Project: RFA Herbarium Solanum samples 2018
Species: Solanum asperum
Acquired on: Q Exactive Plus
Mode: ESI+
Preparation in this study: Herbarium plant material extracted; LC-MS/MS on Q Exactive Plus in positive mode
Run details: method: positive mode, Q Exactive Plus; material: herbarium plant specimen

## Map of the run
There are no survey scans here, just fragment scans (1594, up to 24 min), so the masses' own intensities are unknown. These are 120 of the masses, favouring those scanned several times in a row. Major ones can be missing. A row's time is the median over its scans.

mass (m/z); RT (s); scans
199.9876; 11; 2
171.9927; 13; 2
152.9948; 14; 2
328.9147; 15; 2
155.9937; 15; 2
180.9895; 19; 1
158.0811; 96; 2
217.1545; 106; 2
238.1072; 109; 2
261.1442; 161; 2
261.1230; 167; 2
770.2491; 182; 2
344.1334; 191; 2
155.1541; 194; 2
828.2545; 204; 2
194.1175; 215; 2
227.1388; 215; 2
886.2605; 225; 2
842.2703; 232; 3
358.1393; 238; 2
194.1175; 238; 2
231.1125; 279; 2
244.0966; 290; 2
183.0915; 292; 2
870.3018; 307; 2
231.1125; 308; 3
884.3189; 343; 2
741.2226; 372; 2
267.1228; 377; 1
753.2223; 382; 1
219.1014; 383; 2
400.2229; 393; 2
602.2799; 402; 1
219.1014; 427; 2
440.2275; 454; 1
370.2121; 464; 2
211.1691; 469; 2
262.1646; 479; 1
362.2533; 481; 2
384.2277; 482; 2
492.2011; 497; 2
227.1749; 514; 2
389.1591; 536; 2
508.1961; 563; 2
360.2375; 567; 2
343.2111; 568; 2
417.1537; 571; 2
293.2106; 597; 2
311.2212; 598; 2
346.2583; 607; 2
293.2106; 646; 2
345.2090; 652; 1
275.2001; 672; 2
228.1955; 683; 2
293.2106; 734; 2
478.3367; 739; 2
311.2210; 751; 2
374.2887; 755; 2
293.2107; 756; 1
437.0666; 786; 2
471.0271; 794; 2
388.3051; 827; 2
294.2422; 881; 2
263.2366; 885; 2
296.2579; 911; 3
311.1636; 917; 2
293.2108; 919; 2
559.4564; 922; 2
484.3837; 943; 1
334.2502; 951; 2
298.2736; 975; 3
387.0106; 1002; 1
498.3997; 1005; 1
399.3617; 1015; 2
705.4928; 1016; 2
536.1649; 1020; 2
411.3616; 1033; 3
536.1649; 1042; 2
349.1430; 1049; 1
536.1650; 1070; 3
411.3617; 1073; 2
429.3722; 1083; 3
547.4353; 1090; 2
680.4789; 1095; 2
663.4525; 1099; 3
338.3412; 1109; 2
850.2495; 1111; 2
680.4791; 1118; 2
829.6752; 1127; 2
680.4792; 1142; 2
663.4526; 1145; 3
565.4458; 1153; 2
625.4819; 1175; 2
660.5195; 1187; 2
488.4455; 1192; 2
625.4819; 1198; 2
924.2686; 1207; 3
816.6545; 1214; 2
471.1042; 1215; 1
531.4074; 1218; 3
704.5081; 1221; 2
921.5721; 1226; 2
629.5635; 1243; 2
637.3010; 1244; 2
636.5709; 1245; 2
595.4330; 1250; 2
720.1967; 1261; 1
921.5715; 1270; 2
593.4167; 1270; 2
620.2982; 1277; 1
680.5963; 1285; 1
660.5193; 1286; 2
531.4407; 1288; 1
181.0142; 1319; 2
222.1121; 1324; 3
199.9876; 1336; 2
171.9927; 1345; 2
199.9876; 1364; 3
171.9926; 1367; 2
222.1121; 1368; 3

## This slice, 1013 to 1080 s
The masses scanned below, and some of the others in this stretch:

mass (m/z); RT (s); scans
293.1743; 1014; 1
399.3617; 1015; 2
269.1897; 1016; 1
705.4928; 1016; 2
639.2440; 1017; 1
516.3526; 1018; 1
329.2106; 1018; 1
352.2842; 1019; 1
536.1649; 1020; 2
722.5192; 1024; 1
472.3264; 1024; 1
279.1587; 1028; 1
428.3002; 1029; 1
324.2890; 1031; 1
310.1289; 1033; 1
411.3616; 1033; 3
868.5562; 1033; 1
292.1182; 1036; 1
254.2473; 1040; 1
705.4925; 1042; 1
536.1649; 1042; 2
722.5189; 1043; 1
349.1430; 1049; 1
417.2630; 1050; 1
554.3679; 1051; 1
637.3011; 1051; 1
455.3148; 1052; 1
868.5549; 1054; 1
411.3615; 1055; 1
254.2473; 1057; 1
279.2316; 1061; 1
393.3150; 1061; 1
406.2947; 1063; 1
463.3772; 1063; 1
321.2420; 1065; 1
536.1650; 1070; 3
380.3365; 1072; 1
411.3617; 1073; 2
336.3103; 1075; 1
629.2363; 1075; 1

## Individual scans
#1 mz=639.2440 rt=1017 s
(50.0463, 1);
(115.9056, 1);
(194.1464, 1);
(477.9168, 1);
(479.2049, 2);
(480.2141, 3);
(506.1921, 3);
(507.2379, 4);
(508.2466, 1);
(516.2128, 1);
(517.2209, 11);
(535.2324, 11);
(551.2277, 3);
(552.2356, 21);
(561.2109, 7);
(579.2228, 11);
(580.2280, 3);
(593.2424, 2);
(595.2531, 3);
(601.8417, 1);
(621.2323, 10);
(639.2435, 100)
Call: Ion C35H35N4O8+, likely [M+H]+ of C35H34N4O8; structure open. Estimated probability 0.92.
Peak assignments: 639.2435: C35H35N4O8+ (precursor); 621.2323: C35H33N4O7+ loss of H2O; 595.2531: C34H35N4O6+ loss of CO2; 579.2228: C33H31N4O6+ loss of C2H4O2; 561.2109: C30H31N3O8+•; 552.2356: C32H32N4O5+•; 551.2277: C32H31N4O5+ loss of C3H4O3; 517.2209: C31H33O7+ loss of C4H2N4O; 516.2128: C29H30N3O6+ loss of C6H5NO2; 506.1921: C27H28N3O7+ loss of C8H7NO

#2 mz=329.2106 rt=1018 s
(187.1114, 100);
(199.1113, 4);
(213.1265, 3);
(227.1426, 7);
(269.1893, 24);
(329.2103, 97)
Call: Ion formula C21H29O3+; adduct and structure open. Estimated probability 1.00.
Peak assignments: 329.2103: C21H29O3+ (precursor); 269.1893: C19H25O+ loss of C2H4O2; 227.1426: C16H19O+ loss of C5H10O2; 187.1114: C13H15O+ loss of C8H14O2

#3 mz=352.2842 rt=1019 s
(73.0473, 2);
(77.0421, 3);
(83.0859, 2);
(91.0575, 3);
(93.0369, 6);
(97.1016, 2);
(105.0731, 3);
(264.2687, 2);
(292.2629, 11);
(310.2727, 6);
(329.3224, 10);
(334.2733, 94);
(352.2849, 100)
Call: Ion formula C21H38NO3+; adduct and structure open. Estimated probability 0.99.
Peak assignments: 352.2849: C21H38NO3+ (precursor); 334.2733: C21H36NO2+ loss of H2O; 292.2629: C19H34NO+ loss of C2H4O2

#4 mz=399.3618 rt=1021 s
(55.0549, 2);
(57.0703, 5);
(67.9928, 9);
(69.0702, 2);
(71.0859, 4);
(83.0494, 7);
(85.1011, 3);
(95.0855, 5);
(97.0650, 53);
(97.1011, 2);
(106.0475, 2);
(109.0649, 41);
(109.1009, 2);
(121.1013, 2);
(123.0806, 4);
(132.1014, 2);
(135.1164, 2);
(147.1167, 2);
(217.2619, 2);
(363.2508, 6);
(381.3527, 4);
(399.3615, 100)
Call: Tentatively campest-4-en-3-one, CC(C)C(C)CCC(C)C1CCC2C3CCC4=CC(=O)CCC4(C)C3CCC12C (C28H46O, [M+H]+). Estimated probability 0.66.
Chance of each structure for C28H46O [M+H]+: campest-4-en-3-one, CC(C)C(C)CCC(C)C1CCC2C3CCC4=CC(=O)CCC4(C)C3CCC12C, p=66%; CCC(C)CCCC(C)C1CCC2C3CCC4=CC(=O)CCC4(C)C3CCC12C, p=3%; not listed, p=31%
Peak assignments: 399.3615: C28H47O+ (precursor); 147.1167: C11H15+; 123.0806: C8H11O+; 121.1013: C9H13+; 109.1009: C8H13+; 109.0649: C7H9O+; 97.1011: C7H13+; 97.0650: C6H9O+; 95.0855: C7H11+; 85.1011: C6H13+; 83.0494: C5H7O+; 71.0859: C5H11+; 69.0702: C5H9+; 57.0703: C4H9+; 55.0549: C4H7+

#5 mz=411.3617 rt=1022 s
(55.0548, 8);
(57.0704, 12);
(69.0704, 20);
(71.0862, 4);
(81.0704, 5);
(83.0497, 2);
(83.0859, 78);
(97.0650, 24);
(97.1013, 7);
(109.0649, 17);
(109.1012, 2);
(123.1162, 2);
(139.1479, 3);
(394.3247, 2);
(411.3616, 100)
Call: Tentatively Stigmasta-4,22-dien-3-one, CCC(C=CC(C)C1CCC2C3CCC4=CC(=O)CCC4(C)C3CCC12C)C(C)C (C29H46O, [M+H]+). Estimated probability 0.58.
Chance of each structure for C29H46O [M+H]+: Stigmasta-4,22-dien-3-one, CCC(C=CC(C)C1CCC2C3CCC4=CC(=O)CCC4(C)C3CCC12C)C(C)C, p=58%; not listed, p=42%
Peak assignments: 411.3616: C29H47O+ (precursor); 109.0649: C7H9O+; 97.1013: C7H13+; 97.0650: C6H9O+; 83.0859: C6H11+; 81.0704: C6H9+; 71.0862: C5H11+; 69.0704: C5H9+; 57.0704: C4H9+; 55.0548: C4H7+

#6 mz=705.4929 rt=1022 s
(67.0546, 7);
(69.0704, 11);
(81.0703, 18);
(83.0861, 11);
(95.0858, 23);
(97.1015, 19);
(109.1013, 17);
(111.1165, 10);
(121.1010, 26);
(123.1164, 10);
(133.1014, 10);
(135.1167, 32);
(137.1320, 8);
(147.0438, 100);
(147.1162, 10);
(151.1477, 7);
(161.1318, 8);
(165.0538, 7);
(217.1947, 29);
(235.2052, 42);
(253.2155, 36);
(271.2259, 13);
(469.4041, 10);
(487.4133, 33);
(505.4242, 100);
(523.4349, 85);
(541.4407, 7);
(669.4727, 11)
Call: Ion C41H69O9+, likely [M+H]+ of C41H68O9; structure open. Estimated probability 0.78.
Peak assignments: 669.4727: C41H65O7+ loss of 2 H2O; 541.4407: C39H57O+; 523.4349: C32H59O5+ loss of C9H10O4; 505.4242: C32H57O4+; 487.4133: C32H55O3+; 469.4041: C32H53O2+; 271.2259: C16H31O3+; 253.2155: C16H29O2+; 235.2052: C16H27O+; 217.1947: C16H25+; 165.0538: C9H9O3+; 161.1318: C12H17+; 151.1477: C11H19+; 147.1162: C11H15+; 147.0438: C9H7O2+; 137.1320: C10H17+; 135.1167: C10H15+; 133.1014: C10H13+; 123.1164: C9H15+; 121.1010: C9H13+; 111.1165: C8H15+; 109.1013: C8H13+; 97.1015: C7H13+; 95.0858: C7H11+; 83.0861: C6H11+; 81.0703: C6H9+; 69.0704: C5H9+; 67.0546: C5H7+

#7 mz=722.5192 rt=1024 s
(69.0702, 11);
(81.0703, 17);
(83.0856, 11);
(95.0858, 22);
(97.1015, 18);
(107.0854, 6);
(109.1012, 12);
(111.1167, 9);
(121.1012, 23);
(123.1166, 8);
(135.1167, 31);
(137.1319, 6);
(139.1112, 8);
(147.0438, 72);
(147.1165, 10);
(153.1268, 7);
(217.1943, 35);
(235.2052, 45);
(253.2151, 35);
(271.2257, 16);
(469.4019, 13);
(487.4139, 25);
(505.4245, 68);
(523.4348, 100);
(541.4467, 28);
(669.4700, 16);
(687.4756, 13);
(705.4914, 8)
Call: Ion C41H72NO9+, likely [M+NH4]+ of C41H68O9; structure open. Estimated probability 0.97.
Peak assignments: 705.4914: C41H69O9+ loss of NH3; 669.4700: C41H65O7+ loss of 2 H2O + NH3; 541.4467: C32H61O6+ loss of C9H11NO3; 523.4348: C32H59O5+ loss of C9H13NO4; 505.4245: C32H57O4+; 487.4139: C32H55O3+; 271.2257: C16H31O3+; 253.2151: C16H29O2+; 235.2052: C16H27O+; 217.1943: C16H25+; 153.1268: C10H17O+; 147.1165: C11H15+; 147.0438: C9H7O2+; 139.1112: C9H15O+; 137.1319: C10H17+; 135.1167: C10H15+; 123.1166: C9H15+; 121.1012: C9H13+; 111.1167: C8H15+; 109.1012: C8H13+; 107.0854: C8H11+; 97.1015: C7H13+; 95.0858: C7H11+; 83.0856: C6H11+; 81.0703: C6H9+; 69.0702: C5H9+

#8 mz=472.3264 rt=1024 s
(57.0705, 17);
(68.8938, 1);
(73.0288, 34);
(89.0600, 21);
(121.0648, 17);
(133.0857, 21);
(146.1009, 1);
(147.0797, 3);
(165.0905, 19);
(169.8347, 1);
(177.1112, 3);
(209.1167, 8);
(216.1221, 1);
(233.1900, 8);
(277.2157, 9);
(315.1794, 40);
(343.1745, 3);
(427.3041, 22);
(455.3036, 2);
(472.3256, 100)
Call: Ion C25H46NO7+, likely [M+NH4]+ of C25H42O7; structure open. Estimated probability 0.80.
Chance of each structure for C25H42O7 [M+NH4]+: CC(C)(C)CC(C)(C)c1ccc(OCCOCCOCCOCCOCCOC=O)cc1 (in silico), p=17%; not listed, p=83%
Peak assignments: 472.3256: C25H46NO7+ (precursor); 427.3041: C24H43O6+ loss of CH3NO; 343.1745: C17H27O7+ loss of C8H19N; 315.1794: C16H27O6+ loss of C9H19NO; 277.2157: C18H29O2+ loss of C7H17NO5; 233.1900: C16H25O+; 209.1167: C12H17O3+; 165.0905: C10H13O2+; 147.0797: C10H11O+; 121.0648: C8H9O+; 73.0288: C3H5O2+; 57.0705: C4H9+

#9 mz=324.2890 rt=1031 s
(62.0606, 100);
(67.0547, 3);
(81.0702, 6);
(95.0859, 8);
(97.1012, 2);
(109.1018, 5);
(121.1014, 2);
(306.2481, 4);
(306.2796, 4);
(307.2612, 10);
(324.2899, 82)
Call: Lipid NAE 18:2 (C20H37NO2, [M+H]+); chains and positions are not fixed. Estimated probability 0.96.
Peak assignments: 324.2899: C20H38NO2+ (precursor); 306.2796: C20H36NO+ loss of H2O; 109.1018: C8H13+; 95.0859: C7H11+; 81.0702: C6H9+; 62.0606: C2H8NO+

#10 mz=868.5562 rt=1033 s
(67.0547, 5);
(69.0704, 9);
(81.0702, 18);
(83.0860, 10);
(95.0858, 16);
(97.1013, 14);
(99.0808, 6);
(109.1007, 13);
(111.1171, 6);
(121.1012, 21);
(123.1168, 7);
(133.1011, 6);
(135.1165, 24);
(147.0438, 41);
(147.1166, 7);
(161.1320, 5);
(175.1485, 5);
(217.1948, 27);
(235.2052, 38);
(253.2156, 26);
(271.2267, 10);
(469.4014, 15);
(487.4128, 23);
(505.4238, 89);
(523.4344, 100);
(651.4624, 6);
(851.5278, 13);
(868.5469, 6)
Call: Small ions: 161.1320 C12H17+, 147.1166 C11H15+, 135.1165 C10H15+, 133.1011 C10H13+, 123.1168 C9H15+, 121.1012 C9H13+, 111.1171 C8H15+, 109.1007 C8H13+, 99.0808 C6H11O+, 97.1013 C7H13+, 95.0858 C7H11+, 81.0702 C6H9+.

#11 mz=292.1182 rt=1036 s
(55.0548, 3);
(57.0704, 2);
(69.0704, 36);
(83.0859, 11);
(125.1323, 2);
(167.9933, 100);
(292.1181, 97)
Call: Ion C16H22NS2+, likely [M+H]+ of C16H21NS2; structure open. Estimated probability 0.91.
Peak assignments: 292.1181: C16H22NS2+ (precursor); 167.9933: C7H6NS2+ loss of C9H16; 83.0859: C6H11+; 69.0704: C5H9+

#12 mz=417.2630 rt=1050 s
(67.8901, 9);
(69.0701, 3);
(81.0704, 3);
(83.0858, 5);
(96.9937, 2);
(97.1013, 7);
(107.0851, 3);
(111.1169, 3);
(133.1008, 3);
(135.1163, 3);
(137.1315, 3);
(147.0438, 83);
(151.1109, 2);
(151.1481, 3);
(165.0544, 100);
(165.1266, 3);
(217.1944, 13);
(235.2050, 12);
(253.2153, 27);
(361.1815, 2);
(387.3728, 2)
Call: Tentative composition C25H37O5+. Estimated probability 0.81.
Peak assignments: 253.2153: C16H29O2+ loss of C9H8O3; 235.2050: C16H27O+ loss of C9H10O4; 217.1944: C16H25+; 165.0544: C9H9O3+; 147.0438: C9H7O2+; 97.1013: C7H13+; 83.0858: C6H11+

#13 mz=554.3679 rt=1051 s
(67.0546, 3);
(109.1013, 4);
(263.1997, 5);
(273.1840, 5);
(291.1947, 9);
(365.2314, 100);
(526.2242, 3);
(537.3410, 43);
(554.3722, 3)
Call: Tentative composition C30H52NO8+. Estimated probability 0.60.
Peak assignments: 554.3722: C30H52NO8+ (precursor); 537.3410: C30H49O8+ loss of NH3; 365.2314: C21H33O5+ loss of C9H19NO3; 291.1947: C18H27O3+; 273.1840: C18H25O2+; 263.1997: C17H27O2+; 109.1013: C8H13+

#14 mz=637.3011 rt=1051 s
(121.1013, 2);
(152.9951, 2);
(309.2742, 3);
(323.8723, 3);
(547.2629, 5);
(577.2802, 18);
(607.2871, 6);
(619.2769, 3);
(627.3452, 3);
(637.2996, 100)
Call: Losses from the precursor: C2H4O2 to 577.2802. Small ions: 121.1013 C9H13+.

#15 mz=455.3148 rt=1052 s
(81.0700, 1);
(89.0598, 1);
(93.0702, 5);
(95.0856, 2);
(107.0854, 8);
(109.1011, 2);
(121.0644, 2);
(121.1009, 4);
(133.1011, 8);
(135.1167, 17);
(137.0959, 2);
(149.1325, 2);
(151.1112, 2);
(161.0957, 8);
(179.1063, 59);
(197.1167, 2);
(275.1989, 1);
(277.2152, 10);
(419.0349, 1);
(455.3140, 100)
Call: Ion formula C29H43O4+; adduct and structure open. Estimated probability 0.97.
Peak assignments: 455.3140: C29H43O4+ (precursor); 277.2152: C18H29O2+ loss of C11H14O2; 179.1063: C11H15O2+; 161.0957: C11H13O+; 137.0959: C9H13O+; 135.1167: C10H15+; 133.1011: C10H13+; 121.1009: C9H13+; 107.0854: C8H11+; 93.0702: C7H9+

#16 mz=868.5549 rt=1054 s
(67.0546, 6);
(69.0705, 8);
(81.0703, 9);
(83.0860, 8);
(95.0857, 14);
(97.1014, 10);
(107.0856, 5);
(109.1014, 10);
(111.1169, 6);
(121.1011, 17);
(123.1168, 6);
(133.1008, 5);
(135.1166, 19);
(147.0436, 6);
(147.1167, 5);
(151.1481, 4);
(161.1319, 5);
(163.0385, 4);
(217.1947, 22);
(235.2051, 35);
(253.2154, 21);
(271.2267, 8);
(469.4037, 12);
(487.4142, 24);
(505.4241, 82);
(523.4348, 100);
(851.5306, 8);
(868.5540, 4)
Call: Ion C50H78NO11+, likely [M+NH4]+ of C50H74O11; structure open. Estimated probability 0.91.
Peak assignments: 868.5540: C50H78NO11+ (precursor); 851.5306: C50H75O11+ loss of NH3; 523.4348: C32H59O5+; 505.4241: C32H57O4+; 487.4142: C32H55O3+; 469.4037: C32H53O2+; 271.2267: C16H31O3+; 253.2154: C16H29O2+; 235.2051: C16H27O+; 217.1947: C16H25+; 161.1319: C12H17+; 151.1481: C11H19+; 147.1167: C11H15+; 147.0436: C9H7O2+; 135.1166: C10H15+; 133.1008: C10H13+; 123.1168: C9H15+; 121.1011: C9H13+; 111.1169: C8H15+; 109.1014: C8H13+; 107.0856: C8H11+; 97.1014: C7H13+; 95.0857: C7H11+; 83.0860: C6H11+; 81.0703: C6H9+; 69.0705: C5H9+; 67.0546: C5H7+

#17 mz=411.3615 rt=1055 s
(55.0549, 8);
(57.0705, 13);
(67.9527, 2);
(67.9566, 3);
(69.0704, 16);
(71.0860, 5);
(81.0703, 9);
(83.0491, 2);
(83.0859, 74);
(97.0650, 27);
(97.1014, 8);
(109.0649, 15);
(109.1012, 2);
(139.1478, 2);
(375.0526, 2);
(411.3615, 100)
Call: Tentatively Stigmasta-4,22-dien-3-one, CCC(C=CC(C)C1CCC2C3CCC4=CC(=O)CCC4(C)C3CCC12C)C(C)C (C29H46O, [M+H]+). Estimated probability 0.58.
Chance of each structure for C29H46O [M+H]+: Stigmasta-4,22-dien-3-one, CCC(C=CC(C)C1CCC2C3CCC4=CC(=O)CCC4(C)C3CCC12C)C(C)C, p=58%; not listed, p=42%
Peak assignments: 411.3615: C29H47O+ (precursor); 109.0649: C7H9O+; 97.1014: C7H13+; 97.0650: C6H9O+; 83.0859: C6H11+; 81.0703: C6H9+; 71.0860: C5H11+; 69.0704: C5H9+; 57.0705: C4H9+; 55.0549: C4H7+

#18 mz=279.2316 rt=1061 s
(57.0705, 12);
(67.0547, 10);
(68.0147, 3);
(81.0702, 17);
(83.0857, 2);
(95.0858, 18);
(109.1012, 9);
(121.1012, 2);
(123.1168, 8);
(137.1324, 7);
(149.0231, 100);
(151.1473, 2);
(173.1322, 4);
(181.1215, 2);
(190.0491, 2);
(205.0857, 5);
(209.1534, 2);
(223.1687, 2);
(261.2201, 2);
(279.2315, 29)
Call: Ion formula C18H31O2+; adduct and structure open. Some main peaks are unassigned, so the spectrum may be mixed.

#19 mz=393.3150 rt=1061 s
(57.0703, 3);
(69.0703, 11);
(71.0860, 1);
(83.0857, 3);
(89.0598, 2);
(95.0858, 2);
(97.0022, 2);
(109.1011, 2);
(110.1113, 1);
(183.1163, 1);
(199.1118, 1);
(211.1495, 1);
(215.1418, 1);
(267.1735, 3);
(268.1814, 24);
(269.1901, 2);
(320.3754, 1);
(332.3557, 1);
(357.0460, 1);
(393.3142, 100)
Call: Ion formula C28H41O+; adduct and structure open. Estimated probability 0.91.
Chance of each structure for C28H40O [M+H]+: CC(C)C(C)C=CC(C)C1CC=C2C3=C(CCC21C)C1(C)CCC(=O)C=C1CC3 (in silico), p=10%; not listed, p=90%
Peak assignments: 393.3142: C28H41O+ (precursor); 269.1901: C19H25O+ loss of C9H16; 268.1814: C19H24O+•; 267.1735: C19H23O+ loss of C9H18; 199.1118: C14H15O+ loss of C14H26; 109.1011: C8H13+; 95.0858: C7H11+; 83.0857: C6H11+; 69.0703: C5H9+; 57.0703: C4H9+

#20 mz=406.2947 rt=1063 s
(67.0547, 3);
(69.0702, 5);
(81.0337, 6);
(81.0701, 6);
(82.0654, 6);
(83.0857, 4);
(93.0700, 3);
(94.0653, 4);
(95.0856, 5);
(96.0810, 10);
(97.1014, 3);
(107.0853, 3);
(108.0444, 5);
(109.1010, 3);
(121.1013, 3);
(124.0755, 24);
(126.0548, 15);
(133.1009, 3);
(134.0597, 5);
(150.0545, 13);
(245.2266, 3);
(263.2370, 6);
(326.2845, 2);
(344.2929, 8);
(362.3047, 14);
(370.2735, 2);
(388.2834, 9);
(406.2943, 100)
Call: Ion formula C24H40NO4+; adduct and structure open. Estimated probability 0.98.
Peak assignments: 406.2943: C24H40NO4+ (precursor); 388.2834: C24H38NO3+ loss of H2O; 370.2735: C24H36NO2+ loss of 2 H2O; 362.3047: C23H40NO2+ loss of CO2; 326.2845: C23H36N+ loss of CH4O4; 263.2370: C18H31O+ loss of C6H9NO3; 245.2266: C18H29+ loss of C6H11NO4; 150.0545: C8H8NO2+; 134.0597: C8H8NO+; 133.1009: C10H13+; 126.0548: C6H8NO2+; 124.0755: C7H10NO+; 121.1013: C9H13+; 109.1010: C8H13+; 108.0444: C6H6NO+; 107.0853: C8H11+; 97.1014: C7H13+; 96.0810: C6H10N+; 95.0856: C7H11+; 94.0653: C6H8N+; 93.0700: C7H9+; 83.0857: C6H11+; 82.0654: C5H8N+; 81.0701: C6H9+; 81.0337: C5H5O+; 69.0702: C5H9+; 67.0547: C5H7+

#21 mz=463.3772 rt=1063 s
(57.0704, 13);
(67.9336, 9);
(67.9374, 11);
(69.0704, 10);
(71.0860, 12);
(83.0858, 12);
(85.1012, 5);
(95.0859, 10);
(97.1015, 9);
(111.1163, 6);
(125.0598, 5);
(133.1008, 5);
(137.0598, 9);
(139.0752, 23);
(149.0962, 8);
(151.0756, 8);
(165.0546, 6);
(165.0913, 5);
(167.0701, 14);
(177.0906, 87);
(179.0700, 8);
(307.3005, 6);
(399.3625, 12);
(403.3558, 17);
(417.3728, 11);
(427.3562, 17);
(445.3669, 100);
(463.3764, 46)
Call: Ion formula C29H51O4+; adduct and structure open. Estimated probability 0.94.
Peak assignments: 463.3764: C29H51O4+ (precursor); 445.3669: C29H49O3+ loss of H2O; 427.3562: C29H47O2+ loss of 2 H2O; 417.3728: C28H49O2+ loss of CH2O2; 403.3558: C27H47O2+ loss of C2H4O2; 399.3625: C28H47O+ loss of CH2O2 + H2O; 179.0700: C10H11O3+; 177.0906: C11H13O2+; 167.0701: C9H11O3+; 165.0913: C10H13O2+; 165.0546: C9H9O3+; 151.0756: C9H11O2+; 149.0962: C10H13O+; 139.0752: C8H11O2+; 137.0598: C8H9O2+; 133.1008: C10H13+; 125.0598: C7H9O2+; 111.1163: C8H15+; 97.1015: C7H13+; 95.0859: C7H11+; 85.1012: C6H13+; 83.0858: C6H11+; 71.0860: C5H11+; 69.0704: C5H9+; 57.0704: C4H9+

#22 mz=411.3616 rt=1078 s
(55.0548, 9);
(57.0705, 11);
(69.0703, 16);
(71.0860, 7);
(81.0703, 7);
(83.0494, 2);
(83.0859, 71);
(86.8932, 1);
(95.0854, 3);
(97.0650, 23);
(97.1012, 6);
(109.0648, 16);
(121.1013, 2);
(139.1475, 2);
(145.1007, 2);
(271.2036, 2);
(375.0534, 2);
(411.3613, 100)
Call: Ion formula C29H47O+; adduct and structure open. Estimated probability 1.00.
Peak assignments: 411.3613: C29H47O+ (precursor); 109.0648: C7H9O+; 97.1012: C7H13+; 97.0650: C6H9O+; 83.0859: C6H11+; 81.0703: C6H9+; 71.0860: C5H11+; 69.0703: C5H9+; 57.0705: C4H9+; 55.0548: C4H7+

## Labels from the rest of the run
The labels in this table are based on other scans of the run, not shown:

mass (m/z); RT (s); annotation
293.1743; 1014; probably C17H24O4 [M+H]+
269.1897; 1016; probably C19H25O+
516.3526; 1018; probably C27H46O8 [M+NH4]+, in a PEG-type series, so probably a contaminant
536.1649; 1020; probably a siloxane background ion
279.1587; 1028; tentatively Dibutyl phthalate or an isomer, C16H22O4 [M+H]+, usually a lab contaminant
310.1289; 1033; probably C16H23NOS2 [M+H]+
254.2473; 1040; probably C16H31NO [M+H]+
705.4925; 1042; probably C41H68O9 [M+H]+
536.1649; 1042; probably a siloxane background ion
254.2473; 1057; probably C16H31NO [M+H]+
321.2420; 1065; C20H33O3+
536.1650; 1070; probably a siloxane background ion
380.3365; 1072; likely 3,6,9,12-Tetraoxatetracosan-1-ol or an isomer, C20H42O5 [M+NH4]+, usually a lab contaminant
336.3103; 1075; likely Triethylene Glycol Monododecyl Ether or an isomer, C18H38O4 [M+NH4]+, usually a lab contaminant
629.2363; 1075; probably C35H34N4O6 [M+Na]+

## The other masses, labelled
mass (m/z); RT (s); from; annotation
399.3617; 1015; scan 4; tentatively campest-4-en-3-one, C28H46O [M+H]+
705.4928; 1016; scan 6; probably C41H68O9 [M+H]+
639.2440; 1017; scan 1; probably C35H34N4O8 [M+H]+
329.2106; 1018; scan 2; C21H29O3+
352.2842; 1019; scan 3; C21H38NO3+
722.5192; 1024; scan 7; probably C41H68O9 [M+NH4]+
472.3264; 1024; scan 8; probably C25H42O7 [M+NH4]+, in a PEG-type series, so probably a contaminant
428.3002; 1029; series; probably an ethoxylated polymer, one of a series 44.026 Da apart in neutral mass
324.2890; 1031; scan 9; NAE 18:2, C20H37NO2 [M+H]+
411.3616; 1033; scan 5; tentatively Stigmasta-4,22-dien-3-one, C29H46O [M+H]+
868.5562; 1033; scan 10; unassigned
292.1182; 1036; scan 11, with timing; probably [M+H-H2O]+ of the molecule that gives 310.1289 (C16H23NOS2)
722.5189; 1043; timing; probably [M+NH4]+ of the molecule that gives 705.4925 (C41H68O9)
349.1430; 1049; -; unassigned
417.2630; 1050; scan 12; tentatively C25H37O5+
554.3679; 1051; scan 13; tentatively C30H52NO8+
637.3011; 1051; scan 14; unassigned
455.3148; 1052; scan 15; C29H43O4+
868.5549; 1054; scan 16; probably C50H74O11 [M+NH4]+
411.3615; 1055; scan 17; tentatively Stigmasta-4,22-dien-3-one, C29H46O [M+H]+
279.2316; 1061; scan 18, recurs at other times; probably C18H31O2+ (the spectrum may be mixed) (perhaps background, or a peak's tail)
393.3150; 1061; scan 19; C28H41O+
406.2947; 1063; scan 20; C24H40NO4+
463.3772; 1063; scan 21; C29H51O4+
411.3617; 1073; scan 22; C29H47O+

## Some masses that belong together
- At 1033 s, 2 masses probably come from one molecule, C16H23NOS2: 310.1289 [M+H]+ and 292.1182 [M+H-H2O]+.
- At 1042 s, 2 masses probably come from one molecule, C41H68O9: 705.4925 [M+H]+ and 722.5189 [M+NH4]+.